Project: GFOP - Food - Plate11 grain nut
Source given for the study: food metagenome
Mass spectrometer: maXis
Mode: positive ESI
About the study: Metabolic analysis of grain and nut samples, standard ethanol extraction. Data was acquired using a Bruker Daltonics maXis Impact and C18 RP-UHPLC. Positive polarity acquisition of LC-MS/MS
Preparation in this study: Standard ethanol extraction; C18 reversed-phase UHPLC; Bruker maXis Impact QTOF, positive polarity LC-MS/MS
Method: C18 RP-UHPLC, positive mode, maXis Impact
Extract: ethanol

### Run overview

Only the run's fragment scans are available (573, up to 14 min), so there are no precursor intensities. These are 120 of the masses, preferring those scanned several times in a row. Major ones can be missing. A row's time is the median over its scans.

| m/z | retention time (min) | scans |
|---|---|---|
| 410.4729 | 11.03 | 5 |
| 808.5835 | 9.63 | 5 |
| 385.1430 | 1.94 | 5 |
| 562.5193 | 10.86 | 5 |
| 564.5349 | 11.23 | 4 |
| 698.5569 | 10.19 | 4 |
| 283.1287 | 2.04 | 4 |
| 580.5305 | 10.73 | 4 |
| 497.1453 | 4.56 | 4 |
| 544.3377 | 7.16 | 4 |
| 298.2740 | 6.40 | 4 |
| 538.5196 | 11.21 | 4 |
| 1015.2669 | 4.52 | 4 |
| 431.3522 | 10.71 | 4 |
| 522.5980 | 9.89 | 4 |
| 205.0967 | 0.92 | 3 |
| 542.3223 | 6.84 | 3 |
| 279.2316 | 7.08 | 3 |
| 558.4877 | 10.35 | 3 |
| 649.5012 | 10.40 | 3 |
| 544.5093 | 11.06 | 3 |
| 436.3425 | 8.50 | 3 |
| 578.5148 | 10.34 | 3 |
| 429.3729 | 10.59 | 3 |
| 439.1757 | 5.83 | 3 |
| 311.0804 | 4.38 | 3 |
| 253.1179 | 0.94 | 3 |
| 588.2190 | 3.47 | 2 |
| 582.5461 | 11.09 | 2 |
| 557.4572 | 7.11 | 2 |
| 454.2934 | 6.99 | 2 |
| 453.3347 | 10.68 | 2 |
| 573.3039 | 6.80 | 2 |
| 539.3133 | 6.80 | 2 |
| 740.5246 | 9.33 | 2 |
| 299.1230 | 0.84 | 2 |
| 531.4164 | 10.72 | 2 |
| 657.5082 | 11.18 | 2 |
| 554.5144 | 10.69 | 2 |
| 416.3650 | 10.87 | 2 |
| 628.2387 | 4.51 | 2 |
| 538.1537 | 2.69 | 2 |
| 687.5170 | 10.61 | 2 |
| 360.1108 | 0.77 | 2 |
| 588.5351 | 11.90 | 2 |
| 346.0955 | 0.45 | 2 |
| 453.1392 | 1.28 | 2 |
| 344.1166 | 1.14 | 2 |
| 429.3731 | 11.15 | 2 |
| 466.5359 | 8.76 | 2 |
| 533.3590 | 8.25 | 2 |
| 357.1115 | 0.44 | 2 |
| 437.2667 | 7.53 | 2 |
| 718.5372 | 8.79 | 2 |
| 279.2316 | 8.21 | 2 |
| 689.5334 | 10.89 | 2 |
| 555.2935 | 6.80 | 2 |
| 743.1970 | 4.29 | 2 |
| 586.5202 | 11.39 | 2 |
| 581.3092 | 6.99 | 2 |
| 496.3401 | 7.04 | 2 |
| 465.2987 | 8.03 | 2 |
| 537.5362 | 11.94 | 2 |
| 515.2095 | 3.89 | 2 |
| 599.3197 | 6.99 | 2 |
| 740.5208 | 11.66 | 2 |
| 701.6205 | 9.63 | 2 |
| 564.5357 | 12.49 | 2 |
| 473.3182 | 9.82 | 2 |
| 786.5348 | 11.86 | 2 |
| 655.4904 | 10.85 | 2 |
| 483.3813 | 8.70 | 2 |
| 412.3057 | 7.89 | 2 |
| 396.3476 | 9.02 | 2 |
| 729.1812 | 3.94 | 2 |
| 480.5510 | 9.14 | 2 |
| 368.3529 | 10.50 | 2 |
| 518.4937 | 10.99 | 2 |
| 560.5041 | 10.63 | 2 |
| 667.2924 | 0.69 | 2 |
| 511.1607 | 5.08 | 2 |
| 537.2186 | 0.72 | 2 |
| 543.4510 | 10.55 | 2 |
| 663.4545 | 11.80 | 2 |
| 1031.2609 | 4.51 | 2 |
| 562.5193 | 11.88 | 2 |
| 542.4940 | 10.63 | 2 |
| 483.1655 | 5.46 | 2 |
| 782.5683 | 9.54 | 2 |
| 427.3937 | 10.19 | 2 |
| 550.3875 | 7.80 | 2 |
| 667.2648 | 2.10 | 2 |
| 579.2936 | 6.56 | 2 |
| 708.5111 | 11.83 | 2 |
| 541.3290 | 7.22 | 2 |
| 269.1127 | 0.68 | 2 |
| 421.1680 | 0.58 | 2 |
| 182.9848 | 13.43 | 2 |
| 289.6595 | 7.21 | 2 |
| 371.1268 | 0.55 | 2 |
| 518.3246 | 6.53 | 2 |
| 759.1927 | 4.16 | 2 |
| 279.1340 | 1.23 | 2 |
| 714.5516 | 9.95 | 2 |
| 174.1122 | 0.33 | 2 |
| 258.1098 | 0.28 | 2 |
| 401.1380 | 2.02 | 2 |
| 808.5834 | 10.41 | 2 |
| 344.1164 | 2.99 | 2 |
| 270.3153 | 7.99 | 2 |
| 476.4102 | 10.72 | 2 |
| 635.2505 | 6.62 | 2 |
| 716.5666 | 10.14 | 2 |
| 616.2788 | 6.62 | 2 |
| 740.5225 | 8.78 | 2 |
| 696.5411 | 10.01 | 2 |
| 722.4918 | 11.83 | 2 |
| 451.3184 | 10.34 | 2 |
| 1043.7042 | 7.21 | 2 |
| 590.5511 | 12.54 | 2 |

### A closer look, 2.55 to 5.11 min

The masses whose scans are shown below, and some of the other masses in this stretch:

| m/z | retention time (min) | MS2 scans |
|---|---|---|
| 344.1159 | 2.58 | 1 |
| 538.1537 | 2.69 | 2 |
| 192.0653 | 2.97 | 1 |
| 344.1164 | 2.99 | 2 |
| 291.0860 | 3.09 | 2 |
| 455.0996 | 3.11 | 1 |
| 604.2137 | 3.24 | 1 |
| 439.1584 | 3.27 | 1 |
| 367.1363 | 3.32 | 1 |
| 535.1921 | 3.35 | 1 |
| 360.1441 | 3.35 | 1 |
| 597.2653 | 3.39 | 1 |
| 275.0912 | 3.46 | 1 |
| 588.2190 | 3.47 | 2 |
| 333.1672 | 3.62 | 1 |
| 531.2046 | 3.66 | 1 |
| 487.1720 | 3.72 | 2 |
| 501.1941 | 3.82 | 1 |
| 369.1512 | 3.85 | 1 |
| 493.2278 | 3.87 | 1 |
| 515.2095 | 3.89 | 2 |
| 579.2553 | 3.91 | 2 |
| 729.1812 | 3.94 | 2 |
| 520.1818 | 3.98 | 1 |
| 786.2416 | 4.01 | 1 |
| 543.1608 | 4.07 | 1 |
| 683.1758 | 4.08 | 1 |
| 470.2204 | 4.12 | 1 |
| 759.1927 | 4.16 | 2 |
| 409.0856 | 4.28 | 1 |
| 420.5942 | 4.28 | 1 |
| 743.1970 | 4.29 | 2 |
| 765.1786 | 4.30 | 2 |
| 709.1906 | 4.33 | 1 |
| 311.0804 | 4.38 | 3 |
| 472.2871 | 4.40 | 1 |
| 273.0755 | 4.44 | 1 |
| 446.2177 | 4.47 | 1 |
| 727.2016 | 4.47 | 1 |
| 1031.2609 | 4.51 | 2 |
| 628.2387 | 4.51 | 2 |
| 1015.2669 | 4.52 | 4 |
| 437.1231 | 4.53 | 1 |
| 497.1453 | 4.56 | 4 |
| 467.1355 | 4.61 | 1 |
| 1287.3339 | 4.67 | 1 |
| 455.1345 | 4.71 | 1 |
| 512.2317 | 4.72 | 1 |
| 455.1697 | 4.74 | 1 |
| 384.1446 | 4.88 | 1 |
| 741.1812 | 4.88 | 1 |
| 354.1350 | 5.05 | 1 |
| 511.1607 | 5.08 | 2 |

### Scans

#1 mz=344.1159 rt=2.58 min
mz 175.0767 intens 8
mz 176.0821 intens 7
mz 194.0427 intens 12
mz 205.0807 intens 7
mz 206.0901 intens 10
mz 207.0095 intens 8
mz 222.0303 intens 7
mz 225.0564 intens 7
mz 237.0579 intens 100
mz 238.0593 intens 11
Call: Reads as calcium adduct ion (CaC17H22NO4+). Estimated probability 0.51.

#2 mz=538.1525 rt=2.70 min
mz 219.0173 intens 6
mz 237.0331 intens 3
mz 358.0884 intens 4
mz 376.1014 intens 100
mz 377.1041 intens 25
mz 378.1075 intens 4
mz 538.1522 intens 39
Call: Candidate ion formulas, none certain: C28H28NO8S+ 0.43.

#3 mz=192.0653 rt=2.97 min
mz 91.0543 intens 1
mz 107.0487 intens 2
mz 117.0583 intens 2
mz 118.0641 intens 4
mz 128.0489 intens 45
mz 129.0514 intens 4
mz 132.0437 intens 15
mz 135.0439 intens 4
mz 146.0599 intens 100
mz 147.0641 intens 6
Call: Putatively (2-oxo-2,3-dihydro-1H-indol-3-yl)acetic acid (C10H9NO3, [M+H]+): O=C(O)CC1C(O)=Nc2ccccc21 Could also be 2-oxo-1,2,3,4-tetrahydroquinoline-4-carboxylic acid (O=C1CC(C(=O)O)c2ccccc2N1). Class: Organoheterocyclic compounds / Indoles and derivatives.
Peaks:
- 91.0543 C7H7+
- 118.0641 C8H8N+
- 128.0489 C9H6N+
- 132.0437 C8H6NO+
- 146.0599 C9H8NO+

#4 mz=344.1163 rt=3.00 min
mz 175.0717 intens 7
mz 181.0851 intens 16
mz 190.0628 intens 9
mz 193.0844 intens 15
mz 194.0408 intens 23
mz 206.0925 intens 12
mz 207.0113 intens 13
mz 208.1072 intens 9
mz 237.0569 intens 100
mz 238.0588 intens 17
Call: Reads as calcium adduct ion (CaC17H22NO4+). Estimated probability 0.51.

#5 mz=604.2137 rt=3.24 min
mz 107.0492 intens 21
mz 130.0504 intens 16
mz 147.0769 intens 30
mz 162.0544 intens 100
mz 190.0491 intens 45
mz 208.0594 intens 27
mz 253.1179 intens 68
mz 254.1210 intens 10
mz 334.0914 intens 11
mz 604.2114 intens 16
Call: By mass alone: 130.0504 C5H8NO3+, 107.0492 C7H7O+.

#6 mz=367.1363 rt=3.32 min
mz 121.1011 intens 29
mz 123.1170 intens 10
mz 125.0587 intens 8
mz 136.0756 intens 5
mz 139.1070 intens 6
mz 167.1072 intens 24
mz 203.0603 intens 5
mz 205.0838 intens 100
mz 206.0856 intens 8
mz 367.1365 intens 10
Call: Composition C16H24NaO8+; not identified further. Estimated probability 0.91.
Peaks:
- 121.1011 C9H13+
- 123.1170 C9H15+
- 125.0587 C7H9O2+
- 167.1072 C10H15O2+
- 205.0838 C10H14NaO3+
- 367.1365 precursor

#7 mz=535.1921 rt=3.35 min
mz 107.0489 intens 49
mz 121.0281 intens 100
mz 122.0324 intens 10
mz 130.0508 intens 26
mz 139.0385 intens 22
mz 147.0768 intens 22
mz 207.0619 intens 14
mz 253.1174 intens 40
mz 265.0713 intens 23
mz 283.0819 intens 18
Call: Candidate ion formulas, none certain: C25H31N2O11+ 0.23.

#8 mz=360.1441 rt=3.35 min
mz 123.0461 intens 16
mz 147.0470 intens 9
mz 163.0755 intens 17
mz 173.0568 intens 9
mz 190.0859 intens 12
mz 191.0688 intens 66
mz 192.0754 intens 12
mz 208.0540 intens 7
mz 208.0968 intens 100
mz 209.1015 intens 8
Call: Ion C19H22NO6+, likely [M+H]+ of C19H21NO6; structure open. Estimated probability 0.96. Class: Flavonoids.
Possible structures for C19H21NO6 [M+H]+ (probability):
- 12% Oc1ccc(C2Oc3cc(O)c(C4CCCN4)c(O)c3CC2O)cc1O (in silico)
- 3% Oc1ccc(C2Oc3c(c(O)cc(O)c3C3CCCN3)CC2O)cc1O (in silico)
- 85% other
Peaks:
- 163.0755 C10H11O2+
- 190.0859 C11H12NO2+
- 208.0968 C11H14NO3+

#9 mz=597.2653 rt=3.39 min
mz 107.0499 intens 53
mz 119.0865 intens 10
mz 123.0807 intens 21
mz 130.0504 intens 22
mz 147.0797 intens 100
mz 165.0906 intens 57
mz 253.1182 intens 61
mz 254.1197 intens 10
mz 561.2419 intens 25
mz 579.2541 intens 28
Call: Precursor loses H2O to 579.2541, 2 H2O to 561.2419. By mass alone: 130.0504 C5H8NO3+, 123.0807 C8H11O+.

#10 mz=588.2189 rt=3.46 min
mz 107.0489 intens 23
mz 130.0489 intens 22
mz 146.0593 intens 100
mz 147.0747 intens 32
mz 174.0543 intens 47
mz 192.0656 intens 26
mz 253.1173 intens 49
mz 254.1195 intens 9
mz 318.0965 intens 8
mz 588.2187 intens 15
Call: By mass alone: 130.0489 C5H8NO3+, 107.0489 C7H7O+.

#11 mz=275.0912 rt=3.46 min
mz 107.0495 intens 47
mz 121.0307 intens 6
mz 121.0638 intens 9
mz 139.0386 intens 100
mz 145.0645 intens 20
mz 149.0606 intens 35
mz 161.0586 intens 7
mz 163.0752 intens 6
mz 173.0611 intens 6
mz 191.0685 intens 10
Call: [M+H]+ of Afzelechin (C15H14O5); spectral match. Oc1ccc(C2Oc3cc(O)cc(O)c3CC2O)cc1. (Phenylpropanoids and polyketides / Flavonoids).
Peaks:
- 107.0495 C7H7O+ hydroxybenzyl
- 121.0638 C8H9O+
- 139.0386 C7H7O3+
- 145.0645 C10H9O+
- 161.0586 C10H9O2+
- 163.0752 C10H11O2+

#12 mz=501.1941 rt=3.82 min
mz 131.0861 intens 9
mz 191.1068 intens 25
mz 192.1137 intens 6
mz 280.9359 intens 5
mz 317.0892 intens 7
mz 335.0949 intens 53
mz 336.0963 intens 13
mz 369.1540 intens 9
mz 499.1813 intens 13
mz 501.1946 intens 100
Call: Tentative composition C21H34NaO12+. Estimated probability 0.80.
Peaks:
- 131.0861 C10H11+
- 191.1068 C12H15O2+
- 192.1137 C12H16O2+•
- 335.0949 C11H20NaO10+
- 369.1540 C18H25O8+
- 501.1946 precursor

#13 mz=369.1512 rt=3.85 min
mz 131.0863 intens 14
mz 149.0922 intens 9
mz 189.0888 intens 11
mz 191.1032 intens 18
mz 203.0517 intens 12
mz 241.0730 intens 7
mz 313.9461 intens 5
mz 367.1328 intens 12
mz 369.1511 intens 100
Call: Tentative composition C16H26NaO8+. Estimated probability 0.50.
Peaks:
- 131.0863 C10H11+
- 189.0888 C10H14NaO2+
- 191.1032 C10H16NaO2+
- 203.0517 C6H12NaO6+
- 369.1511 precursor

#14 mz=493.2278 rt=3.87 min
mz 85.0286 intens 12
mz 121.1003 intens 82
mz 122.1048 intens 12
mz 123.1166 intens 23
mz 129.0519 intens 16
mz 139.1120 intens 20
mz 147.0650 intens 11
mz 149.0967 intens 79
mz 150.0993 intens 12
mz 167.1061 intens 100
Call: Ion C22H37O12+, likely [M+H]+ of C22H36O12; structure open. Estimated probability 0.71.
Peaks:
- 85.0286 C4H5O2+
- 121.1003 C9H13+
- 123.1166 C9H15+
- 139.1120 C9H15O+
- 147.0650 C6H11O4+
- 149.0967 C10H13O+
- 167.1061 C10H15O2+

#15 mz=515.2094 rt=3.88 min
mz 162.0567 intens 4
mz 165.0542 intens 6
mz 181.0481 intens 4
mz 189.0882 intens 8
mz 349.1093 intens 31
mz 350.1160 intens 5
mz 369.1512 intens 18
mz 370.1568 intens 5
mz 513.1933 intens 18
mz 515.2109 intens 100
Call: Comes out with scan 14, and the two masses fit one molecule, C22H36O12, as [M+H]+ there and [M+Na]+ here. That would make the ion C22H36NaO12+.
Peaks:
- 165.0542 C9H9O3+
- 189.0882 C10H14NaO2+
- 349.1093 C12H22NaO10+
- 369.1512 C16H26NaO8+
- 515.2109 precursor

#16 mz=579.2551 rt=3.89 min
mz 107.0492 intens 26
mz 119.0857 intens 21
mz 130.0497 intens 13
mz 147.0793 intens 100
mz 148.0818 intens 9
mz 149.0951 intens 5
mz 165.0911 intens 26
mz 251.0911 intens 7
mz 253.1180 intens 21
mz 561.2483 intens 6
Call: By mass alone: 130.0497 C5H8NO3+, 119.0857 C9H11+, 107.0492 C7H7O+.

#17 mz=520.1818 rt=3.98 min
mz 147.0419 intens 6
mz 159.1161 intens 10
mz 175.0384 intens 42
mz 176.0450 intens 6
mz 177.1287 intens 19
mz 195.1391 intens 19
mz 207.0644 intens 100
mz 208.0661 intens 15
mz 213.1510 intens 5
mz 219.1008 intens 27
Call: Tentative composition C25H30NO11+. Estimated probability 0.66.
Peaks:
- 159.1161 C12H15+
- 175.0384 C10H7O3+
- 207.0644 C11H11O4+
- 219.1008 C13H15O3+

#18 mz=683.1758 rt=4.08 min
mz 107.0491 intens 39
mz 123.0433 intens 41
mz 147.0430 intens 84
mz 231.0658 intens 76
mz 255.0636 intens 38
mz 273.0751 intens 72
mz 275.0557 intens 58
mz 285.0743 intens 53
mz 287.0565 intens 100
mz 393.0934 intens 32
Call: Ion C37H31O13+, likely [M+H]+ of C37H30O13; structure open. Estimated probability 0.92. Class: Flavonoids.
Possible structures for C37H30O13 [M+H]+ (probability):
- 17% O=C(OC1Cc2c(O)cc(O)c(C3c4c(O)cc(O)cc4OC(c4ccc(O)cc4)C3O)c2OC1c1ccc(O)c(O)c1)c1ccc(O)cc1 (in silico)
- 83% other
Peaks:
- 107.0491 C7H7O+
- 123.0433 C7H7O2+
- 147.0430 C9H7O2+
- 231.0658 C13H11O4+
- 273.0751 C15H13O5+
- 275.0557 C14H11O6+
- 285.0743 C16H13O5+

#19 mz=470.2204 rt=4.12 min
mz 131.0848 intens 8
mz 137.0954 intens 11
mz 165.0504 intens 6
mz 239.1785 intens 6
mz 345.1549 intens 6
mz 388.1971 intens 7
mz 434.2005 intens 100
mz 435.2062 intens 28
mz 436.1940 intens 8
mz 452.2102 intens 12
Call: Precursor loses H2O to 452.2102. By mass alone: 131.0848 C10H11+.

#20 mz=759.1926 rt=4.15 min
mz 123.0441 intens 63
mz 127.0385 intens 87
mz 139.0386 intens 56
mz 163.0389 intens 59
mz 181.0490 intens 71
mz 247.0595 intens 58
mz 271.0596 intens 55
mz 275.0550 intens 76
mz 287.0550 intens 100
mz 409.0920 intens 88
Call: Ion C39H35O16+, likely [M+H]+ of C39H34O16; structure open. Estimated probability 0.99. Class: Flavonoids.
Peaks:
- 123.0441 C7H7O2+
- 127.0385 C6H7O3+
- 139.0386 C7H7O3+
- 163.0389 C9H7O3+
- 181.0490 C9H9O4+
- 247.0595 C13H11O5+
- 271.0596 C15H11O5+
- 275.0550 C14H11O6+
- 287.0550 C15H11O6+
- 409.0920 C22H17O8+

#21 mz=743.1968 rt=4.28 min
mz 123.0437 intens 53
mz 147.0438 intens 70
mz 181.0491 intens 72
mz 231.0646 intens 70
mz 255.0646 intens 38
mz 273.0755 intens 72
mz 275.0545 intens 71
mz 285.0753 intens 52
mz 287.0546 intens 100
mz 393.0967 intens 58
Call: Ion C39H35O15+, likely [M+H]+ of C39H34O15; structure open. Estimated probability 0.95. Class: Flavonoids.
Peaks:
- 123.0437 C7H7O2+
- 147.0438 C9H7O2+
- 181.0491 C9H9O4+
- 231.0646 C13H11O4+
- 255.0646 C15H11O4+
- 273.0755 C15H13O5+
- 275.0545 C14H11O6+
- 285.0753 C16H13O5+
- 287.0546 C15H11O6+
- 393.0967 C22H17O7+

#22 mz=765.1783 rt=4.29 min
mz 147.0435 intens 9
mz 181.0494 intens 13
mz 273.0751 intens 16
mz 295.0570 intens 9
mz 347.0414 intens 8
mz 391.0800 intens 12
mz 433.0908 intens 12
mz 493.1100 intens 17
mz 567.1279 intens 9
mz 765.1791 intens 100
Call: Elutes with scan 21, and together they fit one molecule, C39H34O15, as [M+H]+ there and [M+Na]+ here. So this ion is probably C39H34NaO15+.
Possible structures for C39H34O15 [M+Na]+ (probability):
- 8% COc1cc(C(=O)OC2Cc3c(O)cc(O)c(C4c5c(O)cc(O)cc5OC(c5ccc(O)cc5)C4O)c3OC2c2ccc(O)c(O)c2)cc(O)c1OC
- 6% COc1cc(C(=O)OC2Cc3c(O)cc(O)c(C4c5ccc(O)cc5OC(c5ccc(O)c(O)c5)C4O)c3OC2c2ccc(O)c(O)c2)cc(OC)c1O (in silico)
- 5% COc1cc(C(=O)OC2Cc3c(O)cc(O)c(C4CC(c5ccc(O)c(O)c5)Oc5cc(O)cc(O)c54)c3OC2c2ccc(O)c(O)c2)cc(O)c1OC
- 81% other
Peaks:
- 147.0435 C9H7O2+
- 181.0494 C9H9O4+
- 273.0751 C15H13O5+
- 295.0570 C15H12NaO5+
- 765.1791 precursor

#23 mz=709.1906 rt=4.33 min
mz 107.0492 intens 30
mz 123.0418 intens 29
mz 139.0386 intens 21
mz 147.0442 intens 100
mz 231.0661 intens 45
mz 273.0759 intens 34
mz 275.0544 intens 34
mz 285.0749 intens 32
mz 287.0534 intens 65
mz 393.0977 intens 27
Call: Ion C39H33O13+, likely [M+H]+ of C39H32O13; structure open. Estimated probability 0.89. Class: Flavonoids.
Possible structures for C39H32O13 [M+H]+ (probability):
- 17% O=C(C=Cc1ccc(O)cc1)OC1Cc2c(O)cc(O)c(C3c4c(O)cc(O)cc4OC(c4ccc(O)cc4)C3O)c2OC1c1ccc(O)c(O)c1 (in silico)
- 83% other
Peaks:
- 107.0492 C7H7O+
- 139.0386 C7H7O3+
- 147.0442 C9H7O2+
- 273.0759 C15H13O5+
- 275.0544 C14H11O6+
- 285.0749 C16H13O5+
- 287.0534 C15H11O6+
- 393.0977 C22H17O7+

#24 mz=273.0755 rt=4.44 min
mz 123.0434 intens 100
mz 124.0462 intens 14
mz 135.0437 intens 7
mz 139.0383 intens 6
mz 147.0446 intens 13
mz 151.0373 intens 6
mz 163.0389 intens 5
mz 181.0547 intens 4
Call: Composition C15H13O5+; not identified further. Estimated probability 1.00.
Peaks:
- 123.0434 C7H7O2+
- 135.0437 C8H7O2+
- 139.0383 C7H7O3+
- 147.0446 C9H7O2+
- 163.0389 C9H7O3+

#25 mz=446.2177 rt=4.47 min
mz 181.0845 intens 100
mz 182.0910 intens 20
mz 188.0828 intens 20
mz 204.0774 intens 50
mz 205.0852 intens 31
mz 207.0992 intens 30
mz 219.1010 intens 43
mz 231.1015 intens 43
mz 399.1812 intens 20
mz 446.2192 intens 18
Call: Tentative composition C24H32NO7+. Estimated probability 0.90.
Peaks:
- 188.0828 C12H12O2+•
- 204.0774 C12H12O3+•
- 205.0852 C12H13O3+
- 219.1010 C13H15O3+
- 231.1015 C14H15O3+
- 399.1812 C23H27O6+
- 446.2192 precursor

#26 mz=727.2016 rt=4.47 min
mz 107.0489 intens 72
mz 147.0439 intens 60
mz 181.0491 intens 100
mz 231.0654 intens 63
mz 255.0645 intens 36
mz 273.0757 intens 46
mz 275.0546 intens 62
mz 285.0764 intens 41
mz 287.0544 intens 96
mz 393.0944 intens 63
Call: Tentative composition C39H35O14+. Estimated probability 0.56.
Peaks:
- 107.0489 C7H7O+
- 147.0439 C9H7O2+
- 181.0491 C9H9O4+
- 231.0654 C13H11O4+
- 255.0645 C15H11O4+
- 273.0757 C15H13O5+
- 275.0546 C14H11O6+
- 285.0764 C16H13O5+
- 287.0544 C15H11O6+

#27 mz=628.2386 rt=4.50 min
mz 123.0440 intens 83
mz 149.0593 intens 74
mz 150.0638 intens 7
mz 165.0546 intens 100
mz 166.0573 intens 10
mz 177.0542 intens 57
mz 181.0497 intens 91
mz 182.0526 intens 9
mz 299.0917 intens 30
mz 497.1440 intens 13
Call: Tentative composition C32H38NO12+. Estimated probability 0.67.
Peaks:
- 123.0440 C7H7O2+
- 149.0593 C9H9O2+
- 165.0546 C9H9O3+
- 177.0542 C10H9O3+
- 181.0497 C9H9O4+
- 299.0917 C17H15O5+
- 497.1440 C26H25O10+

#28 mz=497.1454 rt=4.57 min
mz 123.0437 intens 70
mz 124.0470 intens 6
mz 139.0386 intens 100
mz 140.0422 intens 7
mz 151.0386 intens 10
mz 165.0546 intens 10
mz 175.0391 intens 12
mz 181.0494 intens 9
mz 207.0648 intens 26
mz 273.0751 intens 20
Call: Ion C26H25O10+, likely [M+H]+ of C26H24O10; structure open. Estimated probability 0.77. Class: Flavonoids.
Peaks:
- 123.0437 C7H7O2+
- 139.0386 C7H7O3+
- 151.0386 C8H7O3+
- 165.0546 C9H9O3+
- 175.0391 C10H7O3+
- 181.0494 C9H9O4+
- 207.0648 C11H11O4+
- 273.0751 C15H13O5+

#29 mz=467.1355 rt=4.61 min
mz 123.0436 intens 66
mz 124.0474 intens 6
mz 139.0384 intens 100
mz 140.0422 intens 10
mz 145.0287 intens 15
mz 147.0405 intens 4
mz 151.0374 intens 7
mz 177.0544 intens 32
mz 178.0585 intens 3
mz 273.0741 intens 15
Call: [M+H]+ of C25H22O9, probably COc1cc(C=CC(=O)OC2Cc3c(O)cc(O)cc3OC2c2ccc(O)c(O)c2)ccc1O. Estimated probability 0.74.
Possible structures for C25H22O9 [M+H]+ (probability):
- 74% COc1cc(C=CC(=O)OC2Cc3c(O)cc(O)cc3OC2c2ccc(O)c(O)c2)ccc1O
- 26% other
Peaks:
- 123.0436 C7H7O2+ (piece *c1ccc(O)c(OC)c1)
- 139.0384 C7H7O3+
- 145.0287 C9H5O2+
- 177.0544 C10H9O3+ feruloyl acylium
- 273.0741 C15H13O5+ (piece *C1Cc2c(O)cc(O)cc2OC1c1ccc(O)c(O)c1)

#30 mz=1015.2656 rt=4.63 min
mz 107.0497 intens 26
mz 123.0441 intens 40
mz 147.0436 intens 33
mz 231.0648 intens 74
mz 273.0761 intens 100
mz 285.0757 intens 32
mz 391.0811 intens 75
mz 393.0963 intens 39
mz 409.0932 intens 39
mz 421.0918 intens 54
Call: Elutes with scan 28, and together they fit one molecule, C26H24O10, as [M+H]+ there and [2M+Na]+ here. Going by this scan only: Tentative composition C54H47O20+. Estimated probability 0.69.
Peaks:
- 107.0497 C7H7O+
- 123.0441 C7H7O2+
- 147.0436 C9H7O2+
- 231.0648 C13H11O4+
- 273.0761 C15H13O5+
- 285.0757 C16H13O5+
- 391.0811 C22H15O7+
- 393.0963 C22H17O7+
- 409.0932 C22H17O8+
- 421.0918 C23H17O8+

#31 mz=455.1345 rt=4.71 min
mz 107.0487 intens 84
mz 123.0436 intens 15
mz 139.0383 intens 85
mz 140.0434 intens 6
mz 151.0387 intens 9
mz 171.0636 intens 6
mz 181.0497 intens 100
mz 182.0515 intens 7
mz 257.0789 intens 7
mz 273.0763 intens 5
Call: Ion C24H23O9+, likely [M+H]+ of C24H22O9; structure open. Estimated probability 0.85.
Peaks:
- 107.0487 C7H7O+
- 123.0436 C7H7O2+
- 139.0383 C7H7O3+
- 151.0387 C8H7O3+
- 181.0497 C9H9O4+
- 273.0763 C15H13O5+

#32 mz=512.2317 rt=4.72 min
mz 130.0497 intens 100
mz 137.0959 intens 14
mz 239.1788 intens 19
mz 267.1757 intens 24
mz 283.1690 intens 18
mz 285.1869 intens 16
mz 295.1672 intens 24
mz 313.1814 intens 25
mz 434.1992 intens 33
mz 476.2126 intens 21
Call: Composition C25H38NO8S+; not identified further. Estimated probability 0.93.
Peaks:
- 130.0497 C5H8NO3+
- 137.0959 C9H13O+
- 239.1788 C18H23+
- 283.1690 C19H23O2+
- 285.1869 C16H29O2S+
- 313.1814 C17H29O3S+
- 434.1992 C23H32NO5S+

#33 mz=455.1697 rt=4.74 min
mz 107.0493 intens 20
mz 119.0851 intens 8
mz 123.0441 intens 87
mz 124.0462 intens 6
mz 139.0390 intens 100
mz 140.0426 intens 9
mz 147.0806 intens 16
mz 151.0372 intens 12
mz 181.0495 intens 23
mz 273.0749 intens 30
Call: Tentative composition C25H27O8+. Estimated probability 0.65.
Peaks:
- 107.0493 C7H7O+
- 119.0851 C9H11+
- 123.0441 C7H7O2+
- 139.0390 C7H7O3+
- 147.0806 C10H11O+
- 181.0495 C9H9O4+
- 273.0749 C15H13O5+

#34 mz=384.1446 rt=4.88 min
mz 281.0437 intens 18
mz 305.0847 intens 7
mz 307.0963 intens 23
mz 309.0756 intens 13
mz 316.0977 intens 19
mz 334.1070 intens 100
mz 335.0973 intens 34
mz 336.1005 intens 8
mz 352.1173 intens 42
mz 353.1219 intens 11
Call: Ion C21H22NO6+, likely [M+H]+ of C21H21NO6; structure open. Estimated probability 0.96. Class: Anthracenes.
Peaks:
- 281.0437 C16H9O5+
- 307.0963 C19H15O4+
- 309.0756 C18H13O5+
- 316.0977 C20H14NO3+
- 334.1070 C20H16NO4+
- 352.1173 C20H18NO5+

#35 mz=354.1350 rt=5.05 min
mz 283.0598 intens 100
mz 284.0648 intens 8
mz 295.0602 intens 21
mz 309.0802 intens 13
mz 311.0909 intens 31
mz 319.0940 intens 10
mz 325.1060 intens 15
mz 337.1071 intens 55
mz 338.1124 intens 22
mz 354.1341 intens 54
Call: Composition C20H20NO5+; not identified further. Estimated probability 0.91.
Peaks:
- 283.0598 C16H11O5+
- 295.0602 C17H11O5+
- 311.0909 C18H15O5+
- 325.1060 C19H17O5+
- 337.1071 C20H17O5+
- 354.1341 precursor

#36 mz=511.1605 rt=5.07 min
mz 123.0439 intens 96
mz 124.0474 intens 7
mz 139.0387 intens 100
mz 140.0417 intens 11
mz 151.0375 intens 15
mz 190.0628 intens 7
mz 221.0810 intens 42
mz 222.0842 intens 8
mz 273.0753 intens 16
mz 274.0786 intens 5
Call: Composition C27H27O10+; not identified further. Estimated probability 0.99. Class: Flavonoids.
Peaks:
- 123.0439 C7H7O2+
- 139.0387 C7H7O3+
- 221.0810 C12H13O4+
- 273.0753 C15H13O5+

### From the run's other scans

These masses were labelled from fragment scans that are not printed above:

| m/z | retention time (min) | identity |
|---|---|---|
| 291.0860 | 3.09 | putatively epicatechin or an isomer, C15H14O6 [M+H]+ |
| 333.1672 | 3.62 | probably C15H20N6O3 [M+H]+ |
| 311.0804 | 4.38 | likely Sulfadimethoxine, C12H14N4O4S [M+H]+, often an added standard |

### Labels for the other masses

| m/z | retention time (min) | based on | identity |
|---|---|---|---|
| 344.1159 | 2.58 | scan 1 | probably a calcium adduct ion |
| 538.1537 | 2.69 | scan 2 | unknown |
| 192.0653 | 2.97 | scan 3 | putatively (2-oxo-2,3-dihydro-1H-indol-3-yl)acetic acid or an isomer, C10H9NO3 [M+H]+ |
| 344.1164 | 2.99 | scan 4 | probably a calcium adduct ion |
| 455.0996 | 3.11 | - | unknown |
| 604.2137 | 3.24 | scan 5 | unknown |
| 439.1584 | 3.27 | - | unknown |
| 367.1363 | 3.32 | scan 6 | C16H24NaO8+ |
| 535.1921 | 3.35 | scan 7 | unknown |
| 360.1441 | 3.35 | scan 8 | probably C19H21NO6 [M+H]+ |
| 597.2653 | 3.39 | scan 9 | unknown |
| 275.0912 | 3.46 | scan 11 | putatively Afzelechin, C15H14O5 [M+H]+ |
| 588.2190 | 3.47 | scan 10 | unknown |
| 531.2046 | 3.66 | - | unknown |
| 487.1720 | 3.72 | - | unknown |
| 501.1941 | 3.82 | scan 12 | tentatively C21H34NaO12+ |
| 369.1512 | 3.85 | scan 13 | tentatively C16H26NaO8+ |
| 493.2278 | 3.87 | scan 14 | probably C22H36O12 [M+H]+ |
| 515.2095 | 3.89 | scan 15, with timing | probably [M+Na]+ of the molecule that gives 493.2278 (C22H36O12) |
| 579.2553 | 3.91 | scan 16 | unknown |
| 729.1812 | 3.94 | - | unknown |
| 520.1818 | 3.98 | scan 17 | tentatively C25H30NO11+ |
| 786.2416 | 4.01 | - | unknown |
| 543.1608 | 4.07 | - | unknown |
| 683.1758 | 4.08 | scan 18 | probably C37H30O13 [M+H]+ |
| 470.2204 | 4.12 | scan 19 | unknown |
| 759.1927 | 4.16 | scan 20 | probably C39H34O16 [M+H]+ |
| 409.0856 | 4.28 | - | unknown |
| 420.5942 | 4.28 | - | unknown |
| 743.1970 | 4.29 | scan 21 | probably C39H34O15 [M+H]+ |
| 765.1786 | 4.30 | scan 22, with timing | probably [M+Na]+ of the molecule that gives 743.1970 (C39H34O15) |
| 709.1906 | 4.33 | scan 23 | probably C39H32O13 [M+H]+ |
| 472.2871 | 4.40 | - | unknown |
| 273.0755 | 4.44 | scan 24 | C15H13O5+ |
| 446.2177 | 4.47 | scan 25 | tentatively C24H32NO7+ |
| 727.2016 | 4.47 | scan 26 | tentatively C39H35O14+ |
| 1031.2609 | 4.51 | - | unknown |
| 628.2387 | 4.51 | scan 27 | tentatively C32H38NO12+ |
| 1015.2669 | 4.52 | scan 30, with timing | tentatively C54H47O20+, though it may just be [2M+Na]+ of the molecule that gives 497.1453 (C26H24O10) |
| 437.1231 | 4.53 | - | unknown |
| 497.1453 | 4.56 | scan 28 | probably C26H24O10 [M+H]+ |
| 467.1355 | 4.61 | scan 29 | likely COc1cc(C=CC(=O)OC2Cc3c(O)cc(O)cc3OC2c2ccc(O)c(O)c2)ccc1O, C25H22O9 [M+H]+ |
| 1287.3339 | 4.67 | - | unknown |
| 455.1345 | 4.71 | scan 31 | probably C24H22O9 [M+H]+ |
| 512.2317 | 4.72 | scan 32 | C25H38NO8S+ |
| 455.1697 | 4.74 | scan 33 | tentatively C25H27O8+ |
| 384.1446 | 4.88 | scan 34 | probably C21H21NO6 [M+H]+ |
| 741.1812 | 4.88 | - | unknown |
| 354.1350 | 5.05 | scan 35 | C20H20NO5+ |
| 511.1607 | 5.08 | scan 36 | C27H27O10+ |

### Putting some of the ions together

- At 3.87 min, 2 masses probably come from one molecule, C22H36O12: 493.2278 [M+H]+ and 515.2095 [M+Na]+.
- At 4.29 min, 2 masses probably come from one molecule, C39H34O15: 743.1970 [M+H]+ and 765.1786 [M+Na]+.